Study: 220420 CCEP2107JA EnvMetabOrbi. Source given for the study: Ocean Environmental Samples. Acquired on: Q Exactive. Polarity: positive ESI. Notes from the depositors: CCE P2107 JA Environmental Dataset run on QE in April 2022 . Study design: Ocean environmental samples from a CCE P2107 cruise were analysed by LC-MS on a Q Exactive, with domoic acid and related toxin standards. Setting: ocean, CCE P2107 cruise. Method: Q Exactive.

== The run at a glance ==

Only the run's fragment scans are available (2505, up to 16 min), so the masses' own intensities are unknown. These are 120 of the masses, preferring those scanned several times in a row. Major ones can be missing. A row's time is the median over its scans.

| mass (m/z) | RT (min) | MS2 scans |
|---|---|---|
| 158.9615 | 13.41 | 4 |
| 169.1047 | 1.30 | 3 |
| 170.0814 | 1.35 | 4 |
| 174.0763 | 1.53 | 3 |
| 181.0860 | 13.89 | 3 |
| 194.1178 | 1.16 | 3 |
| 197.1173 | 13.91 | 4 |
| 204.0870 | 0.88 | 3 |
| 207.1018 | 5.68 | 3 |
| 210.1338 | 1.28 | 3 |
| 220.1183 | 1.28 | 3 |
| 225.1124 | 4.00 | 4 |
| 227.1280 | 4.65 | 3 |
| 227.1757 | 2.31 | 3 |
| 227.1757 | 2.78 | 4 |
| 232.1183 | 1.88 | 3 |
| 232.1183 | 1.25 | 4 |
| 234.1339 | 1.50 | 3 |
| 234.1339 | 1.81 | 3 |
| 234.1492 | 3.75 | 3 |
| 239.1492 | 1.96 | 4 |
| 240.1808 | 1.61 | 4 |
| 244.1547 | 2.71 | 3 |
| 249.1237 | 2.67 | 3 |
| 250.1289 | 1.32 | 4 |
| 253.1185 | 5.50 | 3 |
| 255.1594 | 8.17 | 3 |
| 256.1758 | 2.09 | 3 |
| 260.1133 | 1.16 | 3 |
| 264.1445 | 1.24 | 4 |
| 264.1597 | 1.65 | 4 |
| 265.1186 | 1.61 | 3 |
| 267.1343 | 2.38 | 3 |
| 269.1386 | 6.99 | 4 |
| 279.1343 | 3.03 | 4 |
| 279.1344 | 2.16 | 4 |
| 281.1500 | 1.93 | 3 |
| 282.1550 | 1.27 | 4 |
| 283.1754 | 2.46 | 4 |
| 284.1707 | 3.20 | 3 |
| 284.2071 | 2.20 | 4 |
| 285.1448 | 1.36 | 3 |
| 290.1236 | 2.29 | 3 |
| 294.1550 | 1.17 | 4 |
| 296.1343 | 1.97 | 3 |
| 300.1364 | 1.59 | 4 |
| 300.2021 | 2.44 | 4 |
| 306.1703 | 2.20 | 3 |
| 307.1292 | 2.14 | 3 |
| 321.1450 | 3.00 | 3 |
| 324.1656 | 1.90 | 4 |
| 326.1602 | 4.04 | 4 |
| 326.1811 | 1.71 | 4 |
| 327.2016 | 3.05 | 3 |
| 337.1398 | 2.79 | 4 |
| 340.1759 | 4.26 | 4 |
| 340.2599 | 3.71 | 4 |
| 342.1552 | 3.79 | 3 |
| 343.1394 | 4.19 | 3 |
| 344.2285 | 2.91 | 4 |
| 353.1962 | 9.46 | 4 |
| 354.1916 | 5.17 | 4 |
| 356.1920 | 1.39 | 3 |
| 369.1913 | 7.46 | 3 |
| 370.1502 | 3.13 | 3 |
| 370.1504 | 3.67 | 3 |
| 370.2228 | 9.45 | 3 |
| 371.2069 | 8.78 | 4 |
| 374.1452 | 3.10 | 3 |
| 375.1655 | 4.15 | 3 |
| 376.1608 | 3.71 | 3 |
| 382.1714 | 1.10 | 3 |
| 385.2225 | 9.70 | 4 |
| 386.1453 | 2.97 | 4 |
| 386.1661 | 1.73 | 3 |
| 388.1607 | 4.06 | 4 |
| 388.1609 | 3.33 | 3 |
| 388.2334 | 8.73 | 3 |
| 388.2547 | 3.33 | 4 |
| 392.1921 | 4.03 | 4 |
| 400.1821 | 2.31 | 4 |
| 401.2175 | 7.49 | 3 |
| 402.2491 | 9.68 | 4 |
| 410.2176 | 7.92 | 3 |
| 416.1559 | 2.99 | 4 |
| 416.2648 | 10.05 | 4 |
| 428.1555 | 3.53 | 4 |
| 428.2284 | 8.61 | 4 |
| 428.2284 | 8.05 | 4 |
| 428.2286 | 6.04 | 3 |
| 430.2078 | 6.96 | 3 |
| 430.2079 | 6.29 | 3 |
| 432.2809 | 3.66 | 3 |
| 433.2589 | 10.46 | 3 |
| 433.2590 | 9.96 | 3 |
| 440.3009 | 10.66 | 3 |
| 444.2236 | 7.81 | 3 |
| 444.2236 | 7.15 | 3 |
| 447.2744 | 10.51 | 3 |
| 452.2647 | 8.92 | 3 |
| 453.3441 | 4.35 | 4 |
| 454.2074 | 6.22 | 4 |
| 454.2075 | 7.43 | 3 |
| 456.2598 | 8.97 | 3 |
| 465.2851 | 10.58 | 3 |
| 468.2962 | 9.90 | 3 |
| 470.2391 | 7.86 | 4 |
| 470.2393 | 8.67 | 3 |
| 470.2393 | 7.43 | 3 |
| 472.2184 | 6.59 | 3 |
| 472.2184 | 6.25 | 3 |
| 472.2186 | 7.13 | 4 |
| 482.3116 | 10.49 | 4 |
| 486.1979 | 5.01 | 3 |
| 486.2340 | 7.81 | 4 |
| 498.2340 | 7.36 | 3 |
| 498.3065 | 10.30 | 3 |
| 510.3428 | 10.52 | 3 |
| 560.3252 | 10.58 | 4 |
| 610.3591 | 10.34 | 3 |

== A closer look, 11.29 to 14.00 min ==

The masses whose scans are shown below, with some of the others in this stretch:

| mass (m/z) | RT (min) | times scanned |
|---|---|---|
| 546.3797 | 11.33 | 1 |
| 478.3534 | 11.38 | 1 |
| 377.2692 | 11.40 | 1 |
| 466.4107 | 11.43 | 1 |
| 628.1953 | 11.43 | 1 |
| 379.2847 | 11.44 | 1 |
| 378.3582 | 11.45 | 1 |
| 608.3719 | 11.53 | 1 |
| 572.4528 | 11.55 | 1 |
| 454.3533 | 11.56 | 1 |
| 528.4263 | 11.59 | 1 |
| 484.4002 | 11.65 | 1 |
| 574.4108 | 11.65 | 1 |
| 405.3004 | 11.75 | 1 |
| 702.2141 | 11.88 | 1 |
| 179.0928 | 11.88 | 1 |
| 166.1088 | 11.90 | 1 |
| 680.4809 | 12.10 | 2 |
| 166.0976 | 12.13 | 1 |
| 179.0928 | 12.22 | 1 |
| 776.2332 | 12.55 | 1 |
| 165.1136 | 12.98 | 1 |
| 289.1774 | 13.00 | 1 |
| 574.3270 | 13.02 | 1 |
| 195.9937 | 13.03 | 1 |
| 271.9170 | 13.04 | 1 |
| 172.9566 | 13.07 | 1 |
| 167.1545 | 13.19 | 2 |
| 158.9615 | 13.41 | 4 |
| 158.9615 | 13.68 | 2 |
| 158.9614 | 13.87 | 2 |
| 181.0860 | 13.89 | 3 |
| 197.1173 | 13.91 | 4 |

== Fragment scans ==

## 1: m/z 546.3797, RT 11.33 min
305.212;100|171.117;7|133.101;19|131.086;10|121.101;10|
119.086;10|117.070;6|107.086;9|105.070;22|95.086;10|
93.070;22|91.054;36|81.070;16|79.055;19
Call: Composition C32H52NO6+; not identified further.
Fragment ions: 79.055 C6H7+; 81.070 C6H9+; 91.054 C7H7+; 93.070 C7H9+; 95.086 C7H11+; 105.070 C8H9+; 107.086 C8H11+; 117.070 C9H9+; 119.086 C9H11+; 121.101 C9H13+; 131.086 C10H11+; 133.101 C10H13+; 171.117 C13H15+; 305.212 C19H29O3+

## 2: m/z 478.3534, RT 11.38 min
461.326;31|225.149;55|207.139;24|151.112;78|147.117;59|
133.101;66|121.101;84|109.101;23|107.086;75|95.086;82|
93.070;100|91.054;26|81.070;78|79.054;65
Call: Composition C28H48NO5+; not identified further.
Fragment ions: 79.054 C6H7+; 81.070 C6H9+; 91.054 C7H7+; 93.070 C7H9+; 95.086 C7H11+; 107.086 C8H11+; 109.101 C8H13+; 121.101 C9H13+; 133.101 C10H13+; 147.117 C11H15+; 151.112 C10H15O+; 207.139 C13H19O2+; 225.149 C13H21O3+; 461.326 C28H45O5+ loss of NH3

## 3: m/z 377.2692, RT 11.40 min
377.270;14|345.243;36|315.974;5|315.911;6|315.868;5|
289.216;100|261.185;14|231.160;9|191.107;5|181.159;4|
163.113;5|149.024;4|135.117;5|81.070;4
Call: Ion C23H37O4+, likely [M+H]+ of C23H36O4; structure open. A better scan would help confirm this.
Fragment ions: 81.070 C6H9+; 135.117 C10H15+; 149.024 C8H5O3+; 163.113 C11H15O+; 181.159 C12H21O+; 191.107 C12H15O2+; 231.160 C12H23O4+; 261.185 C17H25O2+; 289.216 C19H29O2+ loss of C4H8O2; 345.243 C22H33O3+ loss of CH4O; 377.270 C23H37O4+ precursor

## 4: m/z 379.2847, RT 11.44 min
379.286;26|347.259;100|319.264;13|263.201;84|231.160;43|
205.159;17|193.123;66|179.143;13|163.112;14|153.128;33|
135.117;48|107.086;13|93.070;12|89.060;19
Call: Composition C23H39O4+; not identified further.
Fragment ions: 93.070 C7H9+; 107.086 C8H11+; 135.117 C10H15+; 153.128 C10H17O+; 163.112 C11H15O+; 179.143 C12H19O+; 193.123 C12H17O2+; 205.159 C14H21O+; 231.160 C12H23O4+; 263.201 C17H27O2+; 319.264 C21H35O2+ loss of C2H4O2; 347.259 C22H35O3+ loss of CH4O; 379.286 C23H39O4+ precursor

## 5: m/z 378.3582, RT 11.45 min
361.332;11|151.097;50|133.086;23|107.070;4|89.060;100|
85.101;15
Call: Ion C21H48NO4+, likely [M+NH4]+ of C21H44O4; structure open. Class: Organooxygen compounds.
Structure candidates for C21H44O4 [M+NH4]+, most likely first: 62% 2-[2-(2-pentadecoxyethoxy)ethoxy]ethanol, CCCCCCCCCCCCCCCOCCOCCOCCO; 38% not listed
Fragment ions: 85.101 C6H13+; 107.070 C4H11O3+; 151.097 C6H15O4+; 361.332 C21H45O4+ loss of NH3

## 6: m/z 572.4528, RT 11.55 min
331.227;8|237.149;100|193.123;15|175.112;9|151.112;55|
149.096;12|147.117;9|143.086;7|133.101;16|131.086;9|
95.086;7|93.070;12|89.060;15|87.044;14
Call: Precursor ion composition C32H62NO7+; no structure assigned.
Fragment ions: 87.044 C4H7O2+; 93.070 C7H9+; 95.086 C7H11+; 131.086 C10H11+; 133.101 C10H13+; 143.086 C11H11+; 147.117 C11H15+; 149.096 C10H13O+; 151.112 C10H15O+; 175.112 C12H15O+; 193.123 C12H17O2+; 237.149 C14H21O3+

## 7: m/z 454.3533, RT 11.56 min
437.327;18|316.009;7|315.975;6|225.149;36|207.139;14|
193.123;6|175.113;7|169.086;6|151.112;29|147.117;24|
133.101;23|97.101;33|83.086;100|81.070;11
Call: Tentative composition C26H48NO5+.
Fragment ions: 81.070 C6H9+; 83.086 C6H11+; 97.101 C7H13+; 133.101 C10H13+; 147.117 C11H15+; 151.112 C10H15O+; 169.086 C9H13O3+; 175.113 C12H15O+; 193.123 C12H17O2+; 207.139 C13H19O2+; 225.149 C13H21O3+; 437.327 C26H45O5+ loss of NH3

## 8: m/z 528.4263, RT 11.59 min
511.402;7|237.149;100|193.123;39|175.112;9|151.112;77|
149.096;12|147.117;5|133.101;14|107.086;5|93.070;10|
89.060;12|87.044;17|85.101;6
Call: Ion C30H58NO6+, likely [M+NH4]+ of C30H54O6; structure open.
Structure candidates for C30H54O6 [M+NH4]+, most likely first: 13% CCC=CCC1C(=O)CCC1CC(=O)OCCOCCOCCOCCCCCCCCCCCC (in silico); 87% not listed
Fragment ions: 85.101 C6H13+; 87.044 C4H7O2+; 93.070 C7H9+; 107.086 C8H11+; 133.101 C10H13+; 147.117 C11H15+; 149.096 C10H13O+; 151.112 C10H15O+; 175.112 C12H15O+; 193.123 C12H17O2+; 237.149 C14H21O3+

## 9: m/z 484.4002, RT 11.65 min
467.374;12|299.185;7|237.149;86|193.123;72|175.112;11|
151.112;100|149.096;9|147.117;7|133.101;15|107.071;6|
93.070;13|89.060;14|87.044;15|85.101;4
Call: Composition C28H54NO5+; not identified further.
Fragment ions: 85.101 C6H13+; 87.044 C4H7O2+; 93.070 C7H9+; 107.071 C4H11O3+; 133.101 C10H13+; 147.117 C11H15+; 149.096 C10H13O+; 151.112 C10H15O+; 175.112 C12H15O+; 193.123 C12H17O2+; 237.149 C14H21O3+; 299.185 C16H27O5+; 467.374 C28H51O5+ loss of NH3

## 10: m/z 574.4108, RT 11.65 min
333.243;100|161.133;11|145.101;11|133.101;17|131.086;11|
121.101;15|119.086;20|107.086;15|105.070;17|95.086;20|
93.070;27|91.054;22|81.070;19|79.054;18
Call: Composition C34H56NO6+; not identified further.
Fragment ions: 79.054 C6H7+; 81.070 C6H9+; 91.054 C7H7+; 93.070 C7H9+; 95.086 C7H11+; 105.070 C8H9+; 107.086 C8H11+; 119.086 C9H11+; 121.101 C9H13+; 131.086 C10H11+; 133.101 C10H13+; 145.101 C11H13+; 161.133 C12H17+; 333.243 C21H33O3+

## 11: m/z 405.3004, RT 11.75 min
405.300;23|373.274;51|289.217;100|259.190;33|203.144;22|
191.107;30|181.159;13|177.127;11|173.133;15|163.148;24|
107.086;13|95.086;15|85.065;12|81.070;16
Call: Ion C25H41O4+, likely [M+H]+ of C25H40O4; structure open.
Fragment ions: 81.070 C6H9+; 85.065 C5H9O+; 95.086 C7H11+; 107.086 C8H11+; 163.148 C12H19+; 173.133 C13H17+; 177.127 C12H17O+; 181.159 C12H21O+; 191.107 C12H15O2+; 203.144 C14H19O+; 259.190 C14H27O4+; 289.217 C19H29O2+; 373.274 C24H37O3+ loss of CH4O; 405.300 C25H41O4+ precursor

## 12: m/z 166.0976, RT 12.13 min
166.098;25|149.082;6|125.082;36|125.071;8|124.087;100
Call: Ion C8H12N3O+, likely [M+H]+ of C8H11N3O; structure open. Class: Organonitrogen compounds.
Structure candidates for C8H11N3O [M+H]+, most likely first: 8% N-(2,5-dimethylpyrimidin-4-yl)acetamide, CC(=O)Nc1nc(C)ncc1C (in silico); 6% N-(2,6-dimethylpyrimidin-4-yl)acetamide, CC(=O)Nc1cc(C)nc(C)n1 (in silico); 6% N-(4,6-dimethylpyrimidin-2-yl)acetamide, CC(=O)Nc1nc(C)cc(C)n1; 80% not listed
Fragment ions: 124.087 C6H10N3+ loss of C2H2O; 125.071 C6H9N2O+ loss of C2H3N; 166.098 C8H12N3O+ precursor

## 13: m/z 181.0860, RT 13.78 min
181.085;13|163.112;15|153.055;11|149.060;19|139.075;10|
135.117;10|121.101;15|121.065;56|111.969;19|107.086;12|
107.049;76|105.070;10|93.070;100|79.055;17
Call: Composition C10H13O3+; not identified further.
Fragment ions: 79.055 C6H7+; 93.070 C7H9+ loss of C3H4O3; 105.070 C8H9+ loss of C2H4O3; 107.049 C7H7O+ loss of C3H6O2; 107.086 C8H11+ loss of C2H2O3; 121.065 C8H9O+ loss of C2H4O2; 139.075 C8H11O2+ loss of C2H2O; 149.060 C9H9O2+ loss of CH4O; 153.055 C8H9O3+ loss of C2H4; 181.085 C10H13O3+ precursor

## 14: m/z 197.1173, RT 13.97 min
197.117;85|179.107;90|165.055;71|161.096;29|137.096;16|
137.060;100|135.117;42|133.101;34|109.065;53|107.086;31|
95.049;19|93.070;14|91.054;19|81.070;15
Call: [M+H]+ of C11H16O3; best candidate, uncertain: Loliolide, CC1(C)CC(O)CC2(C)OC(=O)C=C12.
Structure candidates for C11H16O3 [M+H]+, most likely first: 61% Loliolide, CC1(C)CC(O)CC2(C)OC(=O)C=C12; 39% not listed
Fragment ions: 81.070 C6H9+; 91.054 C7H7+; 93.070 C7H9+; 95.049 C6H7O+; 107.086 C8H11+ loss of C3H6O3; 109.065 C7H9O+ loss of C4H8O2; 133.101 C10H13+ loss of CH2O2 + H2O; 135.117 C10H15+ loss of CH2O3; 137.060 C8H9O2+ loss of C3H8O; 137.096 C9H13O+ loss of C2H4O2; 161.096 C11H13O+ loss of 2 H2O; 179.107 C11H15O2+ loss of H2O; 197.117 C11H17O3+ precursor

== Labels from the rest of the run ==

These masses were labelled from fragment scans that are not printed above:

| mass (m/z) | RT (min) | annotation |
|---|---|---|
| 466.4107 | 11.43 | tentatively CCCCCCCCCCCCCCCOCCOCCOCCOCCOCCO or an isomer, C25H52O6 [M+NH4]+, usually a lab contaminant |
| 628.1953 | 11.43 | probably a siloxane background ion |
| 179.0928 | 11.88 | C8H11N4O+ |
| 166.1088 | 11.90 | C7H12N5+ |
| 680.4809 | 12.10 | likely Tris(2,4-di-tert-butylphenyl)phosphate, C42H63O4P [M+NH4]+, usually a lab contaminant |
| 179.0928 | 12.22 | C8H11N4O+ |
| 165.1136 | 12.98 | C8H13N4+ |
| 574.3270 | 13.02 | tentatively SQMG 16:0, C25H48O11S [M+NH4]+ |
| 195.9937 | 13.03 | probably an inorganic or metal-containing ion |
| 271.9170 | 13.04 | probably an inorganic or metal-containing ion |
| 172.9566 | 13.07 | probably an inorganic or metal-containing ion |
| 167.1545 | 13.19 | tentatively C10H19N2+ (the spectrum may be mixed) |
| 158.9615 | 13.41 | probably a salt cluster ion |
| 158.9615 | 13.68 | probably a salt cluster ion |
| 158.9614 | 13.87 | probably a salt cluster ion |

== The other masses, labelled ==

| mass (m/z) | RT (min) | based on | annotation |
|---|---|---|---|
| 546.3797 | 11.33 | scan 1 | C32H52NO6+ |
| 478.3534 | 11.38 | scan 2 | C28H48NO5+ |
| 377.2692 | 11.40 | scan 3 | probably C23H36O4 [M+H]+ |
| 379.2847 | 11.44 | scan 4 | C23H39O4+ |
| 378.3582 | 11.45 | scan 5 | probably C21H44O4 [M+NH4]+ |
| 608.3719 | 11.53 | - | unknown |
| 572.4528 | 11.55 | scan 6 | C32H62NO7+ |
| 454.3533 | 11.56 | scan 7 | tentatively C26H48NO5+ |
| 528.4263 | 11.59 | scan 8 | probably C30H54O6 [M+NH4]+ |
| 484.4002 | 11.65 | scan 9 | C28H54NO5+ |
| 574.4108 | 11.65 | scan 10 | C34H56NO6+ |
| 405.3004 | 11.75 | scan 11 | probably C25H40O4 [M+H]+ |
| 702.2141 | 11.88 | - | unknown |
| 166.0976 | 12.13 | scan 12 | probably C8H11N3O [M+H]+ |
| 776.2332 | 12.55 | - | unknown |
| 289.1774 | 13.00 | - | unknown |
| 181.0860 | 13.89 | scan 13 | C10H13O3+ |
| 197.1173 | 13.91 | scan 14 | tentatively Loliolide, C11H16O3 [M+H]+ |